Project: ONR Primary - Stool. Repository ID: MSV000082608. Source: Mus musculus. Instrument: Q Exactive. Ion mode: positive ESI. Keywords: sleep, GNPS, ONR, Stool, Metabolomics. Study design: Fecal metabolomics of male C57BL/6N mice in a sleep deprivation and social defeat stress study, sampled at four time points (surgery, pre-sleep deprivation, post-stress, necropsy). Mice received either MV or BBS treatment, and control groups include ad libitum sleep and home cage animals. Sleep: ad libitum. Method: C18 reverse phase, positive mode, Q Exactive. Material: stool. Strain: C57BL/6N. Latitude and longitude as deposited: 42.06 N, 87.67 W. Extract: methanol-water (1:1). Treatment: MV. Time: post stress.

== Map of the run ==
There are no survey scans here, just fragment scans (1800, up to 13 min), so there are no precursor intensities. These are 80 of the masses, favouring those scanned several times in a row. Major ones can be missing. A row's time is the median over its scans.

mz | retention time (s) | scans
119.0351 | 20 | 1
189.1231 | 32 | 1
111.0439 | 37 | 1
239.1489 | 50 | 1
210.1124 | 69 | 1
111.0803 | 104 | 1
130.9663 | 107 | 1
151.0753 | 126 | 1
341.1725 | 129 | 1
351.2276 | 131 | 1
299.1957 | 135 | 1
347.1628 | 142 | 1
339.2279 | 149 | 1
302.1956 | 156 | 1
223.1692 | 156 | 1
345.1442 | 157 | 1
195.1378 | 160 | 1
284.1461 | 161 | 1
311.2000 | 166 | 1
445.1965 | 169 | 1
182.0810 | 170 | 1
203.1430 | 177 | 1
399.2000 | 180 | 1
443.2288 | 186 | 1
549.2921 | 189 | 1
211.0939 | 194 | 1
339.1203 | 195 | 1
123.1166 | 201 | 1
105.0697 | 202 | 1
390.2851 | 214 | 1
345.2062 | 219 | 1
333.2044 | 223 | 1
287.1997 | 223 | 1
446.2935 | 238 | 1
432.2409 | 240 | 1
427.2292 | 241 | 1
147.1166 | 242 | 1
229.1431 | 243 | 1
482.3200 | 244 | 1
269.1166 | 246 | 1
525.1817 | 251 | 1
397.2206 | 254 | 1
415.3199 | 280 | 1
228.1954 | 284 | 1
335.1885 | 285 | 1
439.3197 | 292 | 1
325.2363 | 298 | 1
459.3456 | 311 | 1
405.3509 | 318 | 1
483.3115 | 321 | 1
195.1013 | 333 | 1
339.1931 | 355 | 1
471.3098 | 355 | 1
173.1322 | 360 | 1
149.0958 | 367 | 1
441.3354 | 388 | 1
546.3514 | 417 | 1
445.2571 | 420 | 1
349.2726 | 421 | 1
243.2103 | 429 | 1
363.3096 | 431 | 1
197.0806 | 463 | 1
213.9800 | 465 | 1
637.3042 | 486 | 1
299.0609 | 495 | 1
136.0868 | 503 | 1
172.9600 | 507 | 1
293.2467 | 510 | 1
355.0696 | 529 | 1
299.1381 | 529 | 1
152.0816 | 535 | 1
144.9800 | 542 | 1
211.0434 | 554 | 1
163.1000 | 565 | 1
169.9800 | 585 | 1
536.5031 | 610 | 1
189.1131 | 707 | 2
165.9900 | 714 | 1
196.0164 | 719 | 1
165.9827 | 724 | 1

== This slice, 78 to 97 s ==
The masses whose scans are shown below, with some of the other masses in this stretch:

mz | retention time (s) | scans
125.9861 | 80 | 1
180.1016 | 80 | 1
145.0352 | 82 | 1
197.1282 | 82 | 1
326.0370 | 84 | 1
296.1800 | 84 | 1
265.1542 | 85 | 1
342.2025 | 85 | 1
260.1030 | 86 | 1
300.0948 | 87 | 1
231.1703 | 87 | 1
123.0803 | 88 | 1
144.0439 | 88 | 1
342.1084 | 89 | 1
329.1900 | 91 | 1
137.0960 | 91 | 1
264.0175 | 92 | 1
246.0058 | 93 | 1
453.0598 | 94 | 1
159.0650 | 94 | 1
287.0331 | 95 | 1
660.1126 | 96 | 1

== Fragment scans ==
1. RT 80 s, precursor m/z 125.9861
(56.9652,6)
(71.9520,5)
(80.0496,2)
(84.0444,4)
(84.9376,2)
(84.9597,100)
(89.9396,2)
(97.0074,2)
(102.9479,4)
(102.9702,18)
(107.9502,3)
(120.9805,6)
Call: Probably not a sample metabolite as such: calcium adduct ion, CaC3H4NO2+. (p = 0.65)

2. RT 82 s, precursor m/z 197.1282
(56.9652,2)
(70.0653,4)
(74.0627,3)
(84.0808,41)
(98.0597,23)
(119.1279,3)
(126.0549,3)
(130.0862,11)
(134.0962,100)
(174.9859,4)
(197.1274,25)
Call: Likely alpha-Amino-1H-pyrrole-1-hexanoic acid, NC(CCCCn1cccc1)C(=O)O (C10H16N2O2, [M+H]+). (p = 0.71). Class: Carboxylic acids and derivatives.
Annotated peaks: 197.1274 = C10H17N2O2+ precursor; 134.0962 = C9H12N+ loss of CH5NO2; 130.0862 = C6H12NO2+ from *CCCCC(N)C(=O)O; 98.0597 = C5H8NO+ loss of C5H9NO; 84.0808 = C5H10N+
Candidates for C10H16N2O2 [M+H]+, with the chance of each: 0.71 alpha-Amino-1H-pyrrole-1-hexanoic acid, NC(CCCCn1cccc1)C(=O)O; 0.29 not listed

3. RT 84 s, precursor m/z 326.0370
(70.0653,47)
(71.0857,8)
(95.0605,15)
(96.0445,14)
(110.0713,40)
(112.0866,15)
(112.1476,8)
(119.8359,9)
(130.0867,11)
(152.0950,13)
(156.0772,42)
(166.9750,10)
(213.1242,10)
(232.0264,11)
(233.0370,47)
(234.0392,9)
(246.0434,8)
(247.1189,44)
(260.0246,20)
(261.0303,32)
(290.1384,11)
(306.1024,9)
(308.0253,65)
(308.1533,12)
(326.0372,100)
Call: The ion is C11H12N5O3S2+.

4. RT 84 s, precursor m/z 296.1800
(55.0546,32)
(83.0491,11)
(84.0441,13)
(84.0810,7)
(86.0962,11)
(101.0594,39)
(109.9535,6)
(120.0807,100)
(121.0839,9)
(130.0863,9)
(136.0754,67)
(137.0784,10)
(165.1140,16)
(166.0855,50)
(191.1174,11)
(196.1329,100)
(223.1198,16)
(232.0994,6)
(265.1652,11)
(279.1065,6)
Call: Fragments with one fitting formula: 136.0754 C8H10NO+, 130.0863 C6H12NO2+, 120.0807 C8H10N+, 101.0594 C5H9O2+, 86.0962 C5H12N+, 84.0810 C5H10N+, 84.0441 C4H6NO+, 83.0491 C5H7O+, 55.0546 C4H7+. Often a marker: 136.0754 (tyrosine immonium), 120.0807 (phenylalanine immonium); isomers are possible. Formula: undetermined. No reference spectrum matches.

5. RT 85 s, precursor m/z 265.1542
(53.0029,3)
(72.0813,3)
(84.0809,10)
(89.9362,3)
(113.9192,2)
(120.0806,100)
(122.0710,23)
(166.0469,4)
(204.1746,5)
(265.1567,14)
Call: [M+H]+ of C14H20N2O3; probably Phenylalanylvaline, CC(C)C(NC(=O)C(N)Cc1ccccc1)C(=O)O or a near isomer. (p = 0.86). Class: Carboxylic acids and derivatives.
Annotated peaks: 265.1567 = C14H21N2O3+ precursor; 120.0806 = C8H10N+; 84.0809 = C5H10N+

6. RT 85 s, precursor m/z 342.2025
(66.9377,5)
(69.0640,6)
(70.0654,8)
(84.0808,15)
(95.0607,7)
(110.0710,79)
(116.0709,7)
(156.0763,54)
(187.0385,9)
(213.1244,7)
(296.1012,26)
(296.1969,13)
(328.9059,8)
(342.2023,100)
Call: Best ion formula, uncertain: C16H28N3O5+. This scan alone may not settle the call. (p = 0.70).
Annotated peaks: 342.2023 = C16H28N3O5+ precursor; 296.1969 = C15H26N3O3+ loss of CH2O2; 187.0385 = C11H7O3+; 156.0763 = C6H10N3O2+; 116.0709 = C5H10NO2+; 110.0710 = C5H8N3+; 95.0607 = C5H7N2+; 84.0808 = C5H10N+; 70.0654 = C4H8N+

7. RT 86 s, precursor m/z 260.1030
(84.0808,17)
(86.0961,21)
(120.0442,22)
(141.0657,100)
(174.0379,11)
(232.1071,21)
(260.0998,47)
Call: Mass differences fit CO to 232.1071. Formula candidates: C13H14N3O3+, score 0.79. The first would be C13H13N3O3 as [M+H]+. If C13H14N3O3+: peaks explained: 232.1071 C12H14N3O2+, 141.0657 C6H9N2O2+, 120.0442 C7H6NO+, 84.0808 C5H10N+. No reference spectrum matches.

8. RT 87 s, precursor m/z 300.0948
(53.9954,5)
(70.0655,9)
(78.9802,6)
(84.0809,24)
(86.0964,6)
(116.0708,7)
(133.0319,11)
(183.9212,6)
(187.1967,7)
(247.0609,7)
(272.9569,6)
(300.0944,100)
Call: Fragments with one fitting formula: 116.0708 C5H10NO2+, 86.0964 C5H12N+, 84.0809 C5H10N+, 70.0655 C4H8N+. Often a marker: 86.0964 (leucine or isoleucine immonium), 84.0809 (lysine or pipecolate immonium), 70.0655 (proline immonium); isomers are possible. Formula: undetermined. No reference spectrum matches.

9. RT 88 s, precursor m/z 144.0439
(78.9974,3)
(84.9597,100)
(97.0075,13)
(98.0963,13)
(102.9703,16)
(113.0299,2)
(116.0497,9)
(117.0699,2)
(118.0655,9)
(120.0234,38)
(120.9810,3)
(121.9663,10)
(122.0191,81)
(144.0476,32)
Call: Best ion formula, uncertain: C9H6NO+. This scan alone may not settle the call. Much of the strong signal is not assigned to this ion.

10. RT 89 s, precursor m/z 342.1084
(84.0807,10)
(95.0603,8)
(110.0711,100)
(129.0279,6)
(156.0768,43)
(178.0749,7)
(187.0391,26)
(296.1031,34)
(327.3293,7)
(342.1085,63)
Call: Mass differences fit CH2O2 to 296.1031. Fragments with one fitting formula: 156.0768 C6H10N3O2+, 110.0711 C5H8N3+, 95.0603 C5H7N2+, 84.0807 C5H10N+. Often a marker: 110.0711 (histidine immonium); isomers are possible. Formula: undetermined. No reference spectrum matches.

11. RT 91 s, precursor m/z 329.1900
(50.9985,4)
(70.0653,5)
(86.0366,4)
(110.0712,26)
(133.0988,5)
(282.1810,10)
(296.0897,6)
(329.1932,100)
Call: Fragments with one fitting formula: 110.0712 C5H8N3+, 70.0653 C4H8N+. Often a marker: 110.0712 (histidine immonium), 70.0653 (proline immonium); isomers are possible. Formula: undetermined. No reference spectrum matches.

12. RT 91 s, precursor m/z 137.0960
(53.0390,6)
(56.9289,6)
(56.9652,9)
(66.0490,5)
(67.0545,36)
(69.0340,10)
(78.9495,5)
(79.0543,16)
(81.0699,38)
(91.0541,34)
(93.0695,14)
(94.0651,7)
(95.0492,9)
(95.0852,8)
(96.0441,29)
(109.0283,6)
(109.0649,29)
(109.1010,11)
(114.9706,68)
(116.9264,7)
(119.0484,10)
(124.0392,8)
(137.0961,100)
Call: The ion is C9H13O+. (p = 1.00).
Annotated peaks: 137.0961 = C9H13O+ precursor; 109.1010 = C8H13+ loss of CO; 109.0649 = C7H9O+ loss of C2H4; 95.0852 = C7H11+ loss of C2H2O; 95.0492 = C6H7O+ loss of C3H6; 93.0695 = C7H9+ loss of C2H4O; 91.0541 = C7H7+ loss of C2H6O; 81.0699 = C6H9+ loss of C3H4O; 79.0543 = C6H7+ loss of C3H6O; 69.0340 = C4H5O+ loss of C5H8; 67.0545 = C5H7+ loss of C4H6O; 53.0390 = C4H5+ loss of C5H8O
Candidates for C9H12O [M+H]+, with the chance of each: 0.21 1-Phenyl-1-propanol, CCC(O)c1ccccc1; 0.05 4-ethylbenzyl alcohol, CCc1ccc(CO)cc1; 0.03 (2-ethylphenyl)methanol, CCc1ccccc1CO; 0.71 not listed

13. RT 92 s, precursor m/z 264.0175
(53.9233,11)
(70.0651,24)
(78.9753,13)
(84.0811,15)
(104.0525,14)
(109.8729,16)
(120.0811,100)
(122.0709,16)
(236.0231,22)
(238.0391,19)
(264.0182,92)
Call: Mass differences fit CO to 236.0231. Fragments with one fitting formula: 70.0651 C4H8N+. Often a marker: 70.0651 (proline immonium); isomers are possible. Formula candidates: C8H10NO7S+, score 0.30. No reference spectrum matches.

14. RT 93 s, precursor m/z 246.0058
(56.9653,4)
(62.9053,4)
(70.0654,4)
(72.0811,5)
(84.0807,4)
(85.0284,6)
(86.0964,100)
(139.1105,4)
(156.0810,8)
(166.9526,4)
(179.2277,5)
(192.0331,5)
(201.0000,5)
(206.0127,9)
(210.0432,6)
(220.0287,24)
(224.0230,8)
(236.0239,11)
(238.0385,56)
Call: Fragments with one fitting formula: 85.0284 C4H5O2+. Formula: undetermined. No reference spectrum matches.

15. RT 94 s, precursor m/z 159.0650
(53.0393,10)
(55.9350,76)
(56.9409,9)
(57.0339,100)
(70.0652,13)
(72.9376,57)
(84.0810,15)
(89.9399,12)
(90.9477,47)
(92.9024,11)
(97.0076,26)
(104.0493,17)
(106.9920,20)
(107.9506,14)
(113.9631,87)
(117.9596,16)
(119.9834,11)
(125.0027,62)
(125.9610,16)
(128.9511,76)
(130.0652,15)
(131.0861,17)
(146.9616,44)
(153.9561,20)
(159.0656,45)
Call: Fragments with one fitting formula: 104.0493 C7H6N+, 57.0339 C3H5O+. Formula: undetermined. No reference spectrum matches.

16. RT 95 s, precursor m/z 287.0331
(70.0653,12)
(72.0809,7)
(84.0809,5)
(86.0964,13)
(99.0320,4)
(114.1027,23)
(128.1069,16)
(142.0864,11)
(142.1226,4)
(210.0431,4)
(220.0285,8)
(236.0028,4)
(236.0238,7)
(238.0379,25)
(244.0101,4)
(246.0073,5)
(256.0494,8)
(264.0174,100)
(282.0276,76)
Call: Fragments with one fitting formula: 86.0964 C5H12N+, 72.0809 C4H10N+, 70.0653 C4H8N+. Formula: undetermined. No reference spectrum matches.

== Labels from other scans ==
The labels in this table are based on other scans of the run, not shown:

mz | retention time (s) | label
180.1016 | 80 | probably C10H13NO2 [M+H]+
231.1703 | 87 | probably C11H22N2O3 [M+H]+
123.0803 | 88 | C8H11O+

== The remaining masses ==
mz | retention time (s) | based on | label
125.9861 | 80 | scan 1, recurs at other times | probably a calcium adduct ion (perhaps background, or a peak's tail)
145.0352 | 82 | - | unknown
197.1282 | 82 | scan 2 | likely alpha-Amino-1H-pyrrole-1-hexanoic acid, C10H16N2O2 [M+H]+
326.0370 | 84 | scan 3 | probably C11H12N5O3S2+
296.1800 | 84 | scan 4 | unknown
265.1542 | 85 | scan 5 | likely Phenylalanylvaline or an isomer, C14H20N2O3 [M+H]+
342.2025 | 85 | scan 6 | tentatively C16H28N3O5+
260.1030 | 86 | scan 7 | unknown
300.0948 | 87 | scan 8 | unknown
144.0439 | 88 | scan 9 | tentatively C9H6NO+ (the spectrum may be mixed)
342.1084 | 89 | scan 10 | unknown
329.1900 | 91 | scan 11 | unknown
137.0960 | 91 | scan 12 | C9H13O+
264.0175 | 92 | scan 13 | unknown
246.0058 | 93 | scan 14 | unknown
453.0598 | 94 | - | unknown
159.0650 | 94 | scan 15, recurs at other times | unknown (perhaps background, or a peak's tail)
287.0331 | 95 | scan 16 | unknown
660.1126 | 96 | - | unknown